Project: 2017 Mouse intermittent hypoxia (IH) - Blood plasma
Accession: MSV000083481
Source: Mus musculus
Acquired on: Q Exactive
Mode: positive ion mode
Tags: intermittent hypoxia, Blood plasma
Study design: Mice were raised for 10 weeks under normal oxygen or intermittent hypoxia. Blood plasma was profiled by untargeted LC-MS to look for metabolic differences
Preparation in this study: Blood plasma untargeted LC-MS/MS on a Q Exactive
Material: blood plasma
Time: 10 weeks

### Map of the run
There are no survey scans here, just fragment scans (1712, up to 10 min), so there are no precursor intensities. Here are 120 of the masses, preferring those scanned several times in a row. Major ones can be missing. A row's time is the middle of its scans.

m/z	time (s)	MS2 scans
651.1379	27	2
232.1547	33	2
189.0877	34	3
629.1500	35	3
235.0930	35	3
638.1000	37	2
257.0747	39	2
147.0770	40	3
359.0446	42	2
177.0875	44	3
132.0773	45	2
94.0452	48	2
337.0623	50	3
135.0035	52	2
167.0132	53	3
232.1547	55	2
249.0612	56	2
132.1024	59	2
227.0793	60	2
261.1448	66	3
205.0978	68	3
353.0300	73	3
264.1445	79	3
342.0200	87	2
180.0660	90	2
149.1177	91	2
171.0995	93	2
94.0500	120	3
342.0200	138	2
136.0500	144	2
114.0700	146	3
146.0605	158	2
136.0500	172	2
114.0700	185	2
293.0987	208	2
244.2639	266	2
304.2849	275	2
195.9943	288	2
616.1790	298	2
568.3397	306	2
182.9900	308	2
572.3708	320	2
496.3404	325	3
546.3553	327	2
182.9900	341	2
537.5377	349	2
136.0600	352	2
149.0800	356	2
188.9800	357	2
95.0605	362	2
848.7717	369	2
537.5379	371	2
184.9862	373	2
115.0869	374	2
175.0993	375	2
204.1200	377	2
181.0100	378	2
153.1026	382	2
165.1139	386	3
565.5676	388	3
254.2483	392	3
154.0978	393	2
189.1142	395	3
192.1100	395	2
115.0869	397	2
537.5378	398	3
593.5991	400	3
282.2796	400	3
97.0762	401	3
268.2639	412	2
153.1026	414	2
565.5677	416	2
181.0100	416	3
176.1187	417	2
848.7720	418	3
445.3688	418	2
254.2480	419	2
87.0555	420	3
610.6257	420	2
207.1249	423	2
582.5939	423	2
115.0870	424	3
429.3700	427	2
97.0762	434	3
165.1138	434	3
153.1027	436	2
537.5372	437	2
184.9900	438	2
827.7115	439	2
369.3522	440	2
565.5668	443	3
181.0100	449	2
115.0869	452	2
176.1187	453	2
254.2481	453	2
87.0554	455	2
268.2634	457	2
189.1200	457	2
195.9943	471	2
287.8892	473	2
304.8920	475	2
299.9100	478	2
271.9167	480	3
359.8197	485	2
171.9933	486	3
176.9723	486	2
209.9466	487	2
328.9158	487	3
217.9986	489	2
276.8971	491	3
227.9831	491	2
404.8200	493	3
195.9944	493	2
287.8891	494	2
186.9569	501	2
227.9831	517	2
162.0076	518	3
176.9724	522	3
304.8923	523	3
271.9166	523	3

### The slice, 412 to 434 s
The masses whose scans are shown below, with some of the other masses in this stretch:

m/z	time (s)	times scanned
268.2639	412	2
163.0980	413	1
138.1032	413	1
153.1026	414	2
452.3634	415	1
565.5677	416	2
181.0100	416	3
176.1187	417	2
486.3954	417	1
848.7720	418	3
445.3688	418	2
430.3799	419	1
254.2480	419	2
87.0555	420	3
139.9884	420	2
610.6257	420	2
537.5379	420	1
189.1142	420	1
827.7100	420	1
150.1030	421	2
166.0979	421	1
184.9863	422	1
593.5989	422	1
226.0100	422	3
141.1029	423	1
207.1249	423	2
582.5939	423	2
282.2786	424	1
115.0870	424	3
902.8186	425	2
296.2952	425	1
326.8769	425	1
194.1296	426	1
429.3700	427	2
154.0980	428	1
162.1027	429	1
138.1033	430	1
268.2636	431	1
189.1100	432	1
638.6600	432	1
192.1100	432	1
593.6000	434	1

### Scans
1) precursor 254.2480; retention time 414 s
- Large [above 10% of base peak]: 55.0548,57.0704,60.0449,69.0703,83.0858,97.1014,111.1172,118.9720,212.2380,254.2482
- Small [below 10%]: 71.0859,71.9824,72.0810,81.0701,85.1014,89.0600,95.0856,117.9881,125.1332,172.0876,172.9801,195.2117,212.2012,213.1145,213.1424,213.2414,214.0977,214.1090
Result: Likely formula C16H31NO ([M+H]+, ion C16H32NO+).
Assigned peaks:
55.0548: C4H7+
57.0704: C4H9+
60.0449: C2H6NO+
69.0703: C5H9+
71.0859: C5H11+
81.0701: C6H9+
83.0858: C6H11+
85.1014: C6H13+
97.1014: C7H13+
111.1172: C8H15+
125.1332: C9H17+
195.2117: C14H27+
212.2380: C14H30N+
254.2482: C16H32NO+ (precursor)

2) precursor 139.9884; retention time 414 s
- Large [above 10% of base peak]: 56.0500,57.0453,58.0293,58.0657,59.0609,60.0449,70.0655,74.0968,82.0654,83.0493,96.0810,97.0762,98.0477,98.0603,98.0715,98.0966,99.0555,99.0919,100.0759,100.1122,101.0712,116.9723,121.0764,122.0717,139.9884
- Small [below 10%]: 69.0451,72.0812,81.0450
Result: No confident match or formula.

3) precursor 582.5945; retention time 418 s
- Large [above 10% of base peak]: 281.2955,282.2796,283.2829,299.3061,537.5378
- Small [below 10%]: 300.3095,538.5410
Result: Likely N-[2-(hexadecanoylamino)ethyl]octadecanamide, CCCCCCCCCCCCCCCCCC(=O)NCCNC(=O)CCCCCCCCCCCCCCC or a close isomer (C36H72N2O2, [M+NH4]+).
Assigned peaks:
281.2955: C18H37N2+
282.2796: C18H36NO+
299.3061: C18H39N2O+
537.5378: C34H69N2O2+

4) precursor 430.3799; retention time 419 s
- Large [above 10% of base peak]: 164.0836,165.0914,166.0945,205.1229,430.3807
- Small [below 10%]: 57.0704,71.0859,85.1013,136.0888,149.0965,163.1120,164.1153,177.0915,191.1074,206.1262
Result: Small ions: 163.1120 C11H15O+. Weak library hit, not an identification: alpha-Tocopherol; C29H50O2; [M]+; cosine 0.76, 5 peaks.

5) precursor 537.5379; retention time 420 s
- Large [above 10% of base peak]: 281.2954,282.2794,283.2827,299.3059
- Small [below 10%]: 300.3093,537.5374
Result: Tentatively N-[2-(hexadecanoylamino)ethyl]hexadecanamide, CCCCCCCCCCCCCCCC(=O)NCCNC(=O)CCCCCCCCCCCCCCC or a related isomer (C34H68N2O2, [M+H]+). Class: Fatty Acyls.
Assigned peaks:
281.2954: C18H37N2+
282.2794: C18H36NO+
299.3059: C18H39N2O+
537.5374: C34H69N2O2+ (precursor)

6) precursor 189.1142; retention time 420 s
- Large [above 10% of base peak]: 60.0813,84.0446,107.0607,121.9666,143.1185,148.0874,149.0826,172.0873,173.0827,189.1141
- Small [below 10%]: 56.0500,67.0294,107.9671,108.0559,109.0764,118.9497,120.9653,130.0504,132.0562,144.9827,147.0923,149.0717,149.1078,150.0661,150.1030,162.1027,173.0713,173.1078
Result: Ion formula probably C10H13N4+. Another ion of the same compound would help confirm this.
Assigned peaks:
56.0500: C3H6N+
67.0294: C3H3N2+
107.0607: C6H7N2+
108.0559: C5H6N3+
109.0764: C6H9N2+
132.0562: C7H6N3+
147.0923: C9H11N2+
148.0874: C8H10N3+
149.0826: C7H9N4+
149.1078: C9H13N2+
150.1030: C8H12N3+
162.1027: C9H12N3+
172.0873: C10H10N3+
173.0827: C9H9N4+
189.1141: C10H13N4+ (precursor)

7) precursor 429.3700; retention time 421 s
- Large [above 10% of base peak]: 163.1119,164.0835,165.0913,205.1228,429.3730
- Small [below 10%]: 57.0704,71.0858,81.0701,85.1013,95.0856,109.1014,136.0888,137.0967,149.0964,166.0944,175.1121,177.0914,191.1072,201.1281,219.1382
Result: Small ions: 163.1119 C11H15O+, 149.0964 C10H13O+, 71.0858 C5H11+, 57.0704 C4H9+.

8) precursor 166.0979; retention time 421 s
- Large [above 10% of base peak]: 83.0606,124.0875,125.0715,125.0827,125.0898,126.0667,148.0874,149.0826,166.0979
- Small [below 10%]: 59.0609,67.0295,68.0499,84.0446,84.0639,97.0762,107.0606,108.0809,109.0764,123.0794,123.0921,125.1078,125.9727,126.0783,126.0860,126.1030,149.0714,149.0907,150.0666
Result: Likely formula C8H11N3O ([M+H]+, ion C8H12N3O+).
Assigned peaks:
59.0609: C2H7N2+
83.0606: C4H7N2+
107.0606: C6H7N2+
109.0764: C6H9N2+
124.0875: C6H10N3+
125.0715: C6H9N2O+
126.0667: C5H8N3O+
148.0874: C8H10N3+
149.0714: C8H9N2O+
166.0979: C8H12N3O+ (precursor)
Candidates for C8H11N3O [M+H]+, with the chance of each:
0.09 N-(2,5-dimethylpyrimidin-4-yl)acetamide, CC(=O)Nc1nc(C)ncc1C (in silico)
0.04 CC(=O)Nc1cnc(C)nc1C (in silico)
0.04 CC(=O)Nc1nc(C)cnc1C (in silico)
0.83 something else

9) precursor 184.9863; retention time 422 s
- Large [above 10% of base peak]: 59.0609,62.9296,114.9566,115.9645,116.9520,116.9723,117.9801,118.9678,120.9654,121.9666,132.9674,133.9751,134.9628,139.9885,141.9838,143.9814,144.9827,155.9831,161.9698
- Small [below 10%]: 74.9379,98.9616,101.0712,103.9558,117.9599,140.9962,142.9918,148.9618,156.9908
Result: Reads as inorganic or metal-containing ion.

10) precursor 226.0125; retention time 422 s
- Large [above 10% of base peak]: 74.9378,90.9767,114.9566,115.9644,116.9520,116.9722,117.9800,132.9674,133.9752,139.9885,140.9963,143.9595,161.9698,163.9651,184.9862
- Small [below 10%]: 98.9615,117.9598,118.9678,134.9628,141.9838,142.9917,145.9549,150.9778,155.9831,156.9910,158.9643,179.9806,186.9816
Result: Reads as inorganic or metal-containing ion.

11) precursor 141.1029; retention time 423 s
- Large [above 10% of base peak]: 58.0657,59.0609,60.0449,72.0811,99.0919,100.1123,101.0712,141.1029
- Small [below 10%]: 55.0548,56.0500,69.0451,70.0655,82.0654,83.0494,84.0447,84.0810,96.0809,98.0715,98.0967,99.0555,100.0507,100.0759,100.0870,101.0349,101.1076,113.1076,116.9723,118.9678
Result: Likely formula C7H12N2O ([M+H]+, ion C7H13N2O+).
Assigned peaks:
55.0548: C4H7+
58.0657: C3H8N+
59.0609: C2H7N2+
60.0449: C2H6NO+
70.0655: C4H8N+
72.0811: C4H10N+
82.0654: C5H8N+
83.0494: C5H7O+
84.0447: C4H6NO+
84.0810: C5H10N+
98.0967: C6H12N+
99.0555: C4H7N2O+
99.0919: C5H11N2+
100.0759: C5H10NO+
101.0712: C4H9N2O+
141.1029: C7H13N2O+ (precursor)

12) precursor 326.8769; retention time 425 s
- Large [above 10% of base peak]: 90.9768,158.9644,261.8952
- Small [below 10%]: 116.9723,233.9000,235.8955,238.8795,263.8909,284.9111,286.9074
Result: Reads as inorganic or metal-containing ion.

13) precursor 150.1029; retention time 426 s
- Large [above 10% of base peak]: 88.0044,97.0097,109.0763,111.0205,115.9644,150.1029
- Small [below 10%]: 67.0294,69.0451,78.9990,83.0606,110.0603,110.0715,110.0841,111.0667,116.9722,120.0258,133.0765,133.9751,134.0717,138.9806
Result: Ion formula probably C8H12N3+. Another ion of the same compound would help confirm this. Some main peaks are unassigned, so the spectrum may be mixed.

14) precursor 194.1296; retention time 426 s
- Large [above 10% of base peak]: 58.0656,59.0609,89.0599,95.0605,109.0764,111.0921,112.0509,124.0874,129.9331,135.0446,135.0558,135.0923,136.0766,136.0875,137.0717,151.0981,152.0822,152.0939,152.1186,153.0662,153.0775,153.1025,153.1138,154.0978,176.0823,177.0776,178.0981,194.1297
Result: Ion formula probably C10H16N3O+.
Assigned peaks:
58.0656: C3H8N+
59.0609: C2H7N2+
95.0605: C5H7N2+
109.0764: C6H9N2+
111.0921: C6H11N2+
112.0509: C4H6N3O+
124.0874: C6H10N3+
135.0558: C7H7N2O+
135.0923: C8H11N2+
136.0766: C8H10NO+
136.0875: C7H10N3+
137.0717: C7H9N2O+
152.0822: C7H10N3O+
152.0939: C8H12N2O+•
152.1186: C8H14N3+
153.1025: C8H13N2O+
154.0978: C7H12N3O+
178.0981: C9H12N3O+
194.1297: C10H16N3O+ (precursor)

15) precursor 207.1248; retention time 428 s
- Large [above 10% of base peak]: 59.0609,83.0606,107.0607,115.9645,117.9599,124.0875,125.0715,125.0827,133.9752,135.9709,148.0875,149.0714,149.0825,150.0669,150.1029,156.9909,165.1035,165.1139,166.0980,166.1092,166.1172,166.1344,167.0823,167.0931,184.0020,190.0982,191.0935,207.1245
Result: Ion formula probably C10H15N4O+. Another ion of the same compound would help confirm this.
Assigned peaks:
59.0609: C2H7N2+
83.0606: C4H7N2+
107.0607: C6H7N2+
124.0875: C6H10N3+
125.0715: C6H9N2O+
125.0827: C5H9N4+
148.0875: C8H10N3+
149.0714: C8H9N2O+
149.0825: C7H9N4+
150.0669: C7H8N3O+
150.1029: C8H12N3+
165.1035: C9H13N2O+
165.1139: C8H13N4+
166.0980: C8H12N3O+
167.0931: C7H11N4O+
190.0982: C10H12N3O+
191.0935: C9H11N4O+
207.1245: C10H15N4O+ (precursor)

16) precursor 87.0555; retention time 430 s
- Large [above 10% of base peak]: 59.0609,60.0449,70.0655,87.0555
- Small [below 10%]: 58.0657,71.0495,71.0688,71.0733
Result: Likely formula C3H6N2O ([M+H]+, ion C3H7N2O+).

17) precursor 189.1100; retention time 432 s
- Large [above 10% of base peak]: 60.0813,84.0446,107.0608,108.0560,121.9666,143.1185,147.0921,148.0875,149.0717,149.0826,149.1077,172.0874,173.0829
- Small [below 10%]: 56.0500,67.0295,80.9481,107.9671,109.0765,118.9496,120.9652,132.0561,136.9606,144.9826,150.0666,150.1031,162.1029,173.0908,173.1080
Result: Small ions: 150.1031 C8H12N3+, 143.1185 C7H15N2O+, 109.0765 C6H9N2+, 108.0560 C5H6N3+, 107.0608 C6H7N2+, 67.0295 C3H3N2+, 60.0813 C3H10N+, 56.0500 C3H6N+.

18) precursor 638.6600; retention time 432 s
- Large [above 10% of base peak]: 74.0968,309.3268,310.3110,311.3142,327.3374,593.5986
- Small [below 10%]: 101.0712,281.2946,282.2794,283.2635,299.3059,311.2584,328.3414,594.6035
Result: Small ions: 101.0712 C4H9N2O+, 74.0968 C4H12N+.

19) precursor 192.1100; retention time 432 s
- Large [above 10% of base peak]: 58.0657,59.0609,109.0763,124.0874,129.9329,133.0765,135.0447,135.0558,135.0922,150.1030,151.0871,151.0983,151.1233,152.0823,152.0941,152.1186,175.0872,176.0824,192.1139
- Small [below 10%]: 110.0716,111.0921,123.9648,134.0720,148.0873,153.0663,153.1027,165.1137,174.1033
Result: Small ions: 153.1027 C8H13N2O+, 152.1186 C8H14N3+, 124.0874 C6H10N3+, 111.0921 C6H11N2+, 110.0716 C5H8N3+, 109.0763 C6H9N2+, 59.0609 C2H7N2+, 58.0657 C3H8N+. Commonly read as 110.0716 (histidine immonium), though other structures fit.

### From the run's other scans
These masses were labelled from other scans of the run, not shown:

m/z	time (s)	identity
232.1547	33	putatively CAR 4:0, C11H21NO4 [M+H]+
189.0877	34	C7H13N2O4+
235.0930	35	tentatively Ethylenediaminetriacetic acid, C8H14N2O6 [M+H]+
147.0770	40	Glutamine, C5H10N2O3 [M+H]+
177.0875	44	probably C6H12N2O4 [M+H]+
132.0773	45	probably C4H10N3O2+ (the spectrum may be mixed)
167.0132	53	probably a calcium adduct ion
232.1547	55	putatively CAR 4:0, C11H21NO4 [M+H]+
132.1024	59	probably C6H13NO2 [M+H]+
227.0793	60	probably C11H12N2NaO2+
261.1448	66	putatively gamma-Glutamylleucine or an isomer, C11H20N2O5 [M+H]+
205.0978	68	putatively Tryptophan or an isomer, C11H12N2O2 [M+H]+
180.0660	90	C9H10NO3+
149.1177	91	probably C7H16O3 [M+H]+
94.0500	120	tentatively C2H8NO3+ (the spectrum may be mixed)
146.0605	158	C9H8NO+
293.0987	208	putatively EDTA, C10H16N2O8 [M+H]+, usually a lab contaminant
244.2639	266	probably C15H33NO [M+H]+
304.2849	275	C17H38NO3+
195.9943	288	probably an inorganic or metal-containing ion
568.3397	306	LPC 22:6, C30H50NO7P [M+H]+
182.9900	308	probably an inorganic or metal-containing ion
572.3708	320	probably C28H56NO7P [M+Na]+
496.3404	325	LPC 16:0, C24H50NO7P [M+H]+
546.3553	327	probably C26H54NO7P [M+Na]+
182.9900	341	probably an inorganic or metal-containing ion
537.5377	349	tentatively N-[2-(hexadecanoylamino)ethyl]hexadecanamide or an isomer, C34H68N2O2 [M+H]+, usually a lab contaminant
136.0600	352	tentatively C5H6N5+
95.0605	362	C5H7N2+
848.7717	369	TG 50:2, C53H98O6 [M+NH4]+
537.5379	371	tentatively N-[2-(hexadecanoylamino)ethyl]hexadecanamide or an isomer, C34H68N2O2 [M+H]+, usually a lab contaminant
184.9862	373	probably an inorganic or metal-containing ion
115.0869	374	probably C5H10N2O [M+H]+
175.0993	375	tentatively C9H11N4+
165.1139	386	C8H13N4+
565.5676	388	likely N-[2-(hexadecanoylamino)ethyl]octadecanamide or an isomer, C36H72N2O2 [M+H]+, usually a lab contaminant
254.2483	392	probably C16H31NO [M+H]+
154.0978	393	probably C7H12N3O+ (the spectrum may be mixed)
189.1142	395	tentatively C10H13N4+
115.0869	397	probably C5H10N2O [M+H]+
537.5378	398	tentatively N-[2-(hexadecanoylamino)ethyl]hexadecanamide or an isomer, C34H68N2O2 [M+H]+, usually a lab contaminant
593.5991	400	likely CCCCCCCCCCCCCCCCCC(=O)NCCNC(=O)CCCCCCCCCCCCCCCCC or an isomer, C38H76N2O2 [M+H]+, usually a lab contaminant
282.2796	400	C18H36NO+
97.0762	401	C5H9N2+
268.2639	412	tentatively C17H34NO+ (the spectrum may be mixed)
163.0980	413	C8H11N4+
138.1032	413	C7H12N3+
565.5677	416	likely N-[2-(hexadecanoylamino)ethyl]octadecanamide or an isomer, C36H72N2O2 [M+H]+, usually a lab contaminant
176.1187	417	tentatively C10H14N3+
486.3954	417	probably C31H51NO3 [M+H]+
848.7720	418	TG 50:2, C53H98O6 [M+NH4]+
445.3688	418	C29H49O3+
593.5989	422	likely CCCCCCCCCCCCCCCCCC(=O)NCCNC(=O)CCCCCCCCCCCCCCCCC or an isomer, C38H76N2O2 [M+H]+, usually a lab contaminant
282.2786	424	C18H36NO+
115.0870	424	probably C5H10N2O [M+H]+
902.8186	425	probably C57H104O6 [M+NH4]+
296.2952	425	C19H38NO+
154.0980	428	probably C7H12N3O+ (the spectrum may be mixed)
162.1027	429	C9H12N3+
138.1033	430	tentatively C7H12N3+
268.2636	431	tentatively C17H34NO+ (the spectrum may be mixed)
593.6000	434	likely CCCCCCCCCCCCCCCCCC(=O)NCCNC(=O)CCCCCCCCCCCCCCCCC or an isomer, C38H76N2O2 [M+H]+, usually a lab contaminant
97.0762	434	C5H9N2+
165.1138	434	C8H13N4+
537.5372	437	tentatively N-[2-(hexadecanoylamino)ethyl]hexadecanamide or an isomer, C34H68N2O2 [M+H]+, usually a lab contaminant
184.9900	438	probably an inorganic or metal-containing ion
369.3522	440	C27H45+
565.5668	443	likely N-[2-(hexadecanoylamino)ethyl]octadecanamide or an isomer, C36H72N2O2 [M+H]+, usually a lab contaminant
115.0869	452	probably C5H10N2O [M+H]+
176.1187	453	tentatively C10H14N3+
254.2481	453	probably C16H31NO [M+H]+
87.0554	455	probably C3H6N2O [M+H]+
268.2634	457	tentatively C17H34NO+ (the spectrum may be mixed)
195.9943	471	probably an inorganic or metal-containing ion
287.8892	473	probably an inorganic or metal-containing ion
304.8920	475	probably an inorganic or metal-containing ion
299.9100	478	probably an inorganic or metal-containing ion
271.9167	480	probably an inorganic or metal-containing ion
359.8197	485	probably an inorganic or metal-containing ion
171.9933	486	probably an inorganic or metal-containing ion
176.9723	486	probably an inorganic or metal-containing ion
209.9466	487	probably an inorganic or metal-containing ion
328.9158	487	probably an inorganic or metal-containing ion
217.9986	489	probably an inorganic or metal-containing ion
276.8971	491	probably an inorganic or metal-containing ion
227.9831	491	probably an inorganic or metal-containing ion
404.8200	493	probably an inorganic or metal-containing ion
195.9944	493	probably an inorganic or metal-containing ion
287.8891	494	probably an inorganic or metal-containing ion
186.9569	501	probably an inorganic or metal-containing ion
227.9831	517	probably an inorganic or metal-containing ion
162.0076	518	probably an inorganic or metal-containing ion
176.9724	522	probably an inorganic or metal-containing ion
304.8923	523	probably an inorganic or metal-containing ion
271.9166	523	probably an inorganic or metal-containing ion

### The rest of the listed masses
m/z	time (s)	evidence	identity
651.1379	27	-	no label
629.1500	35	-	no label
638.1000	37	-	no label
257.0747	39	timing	probably [M+Na]+ of the molecule that gives 235.0930 (tentatively Ethylenediaminetriacetic acid)
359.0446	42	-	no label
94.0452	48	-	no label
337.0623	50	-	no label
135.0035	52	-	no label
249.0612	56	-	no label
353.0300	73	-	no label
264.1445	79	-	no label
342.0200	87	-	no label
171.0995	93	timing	probably [M+Na]+ of the molecule that gives 149.1177 (C7H16O3)
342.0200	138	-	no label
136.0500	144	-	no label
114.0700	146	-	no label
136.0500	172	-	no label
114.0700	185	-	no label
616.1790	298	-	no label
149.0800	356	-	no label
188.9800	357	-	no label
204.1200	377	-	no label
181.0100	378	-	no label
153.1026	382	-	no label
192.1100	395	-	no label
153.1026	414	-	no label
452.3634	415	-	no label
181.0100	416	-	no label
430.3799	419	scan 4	no label
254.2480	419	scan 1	probably C16H31NO [M+H]+
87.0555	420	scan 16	probably C3H6N2O [M+H]+
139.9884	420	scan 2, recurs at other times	no label (perhaps background, or a peak's tail)
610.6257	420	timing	probably [M+NH4]+ of the molecule that gives 593.5989 (C38H76N2O2), usually a lab contaminant
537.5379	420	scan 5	tentatively N-[2-(hexadecanoylamino)ethyl]hexadecanamide or an isomer, C34H68N2O2 [M+H]+, usually a lab contaminant
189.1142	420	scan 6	tentatively C10H13N4+
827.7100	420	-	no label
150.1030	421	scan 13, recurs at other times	tentatively C8H12N3+ (the spectrum may be mixed) (perhaps background, or a peak's tail)
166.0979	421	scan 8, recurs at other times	probably C8H11N3O [M+H]+ (perhaps background, or a peak's tail)
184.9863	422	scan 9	probably an inorganic or metal-containing ion
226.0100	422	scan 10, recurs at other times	probably an inorganic or metal-containing ion (perhaps background, or a peak's tail)
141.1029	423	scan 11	probably C7H12N2O [M+H]+
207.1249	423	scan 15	tentatively C10H15N4O+
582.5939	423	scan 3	likely N-[2-(hexadecanoylamino)ethyl]octadecanamide or an isomer, C36H72N2O2 [M+NH4]+, usually a lab contaminant
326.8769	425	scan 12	probably an inorganic or metal-containing ion
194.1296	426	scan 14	tentatively C10H16N3O+
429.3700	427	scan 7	no label
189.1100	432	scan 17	no label
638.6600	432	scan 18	no label
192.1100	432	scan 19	no label
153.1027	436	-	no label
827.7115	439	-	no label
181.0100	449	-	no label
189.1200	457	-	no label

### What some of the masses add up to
- At 35 s, 2 masses probably come from one molecule, tentatively Ethylenediaminetriacetic acid (C8H14N2O6): 235.0930 [M+H]+ and 257.0747 [M+Na]+.
- At 91 s, 2 masses probably come from one molecule, C7H16O3: 149.1177 [M+H]+ and 171.0995 [M+Na]+.
- At 422 s, 2 masses probably come from one molecule, likely CCCCCCCCCCCCCCCCCC(=O)NCCNC(=O)CCCCCCCCCCCCCCCCC or an isomer (C38H76N2O2), usually a lab contaminant: 593.5989 [M+H]+ and 610.6257 [M+NH4]+.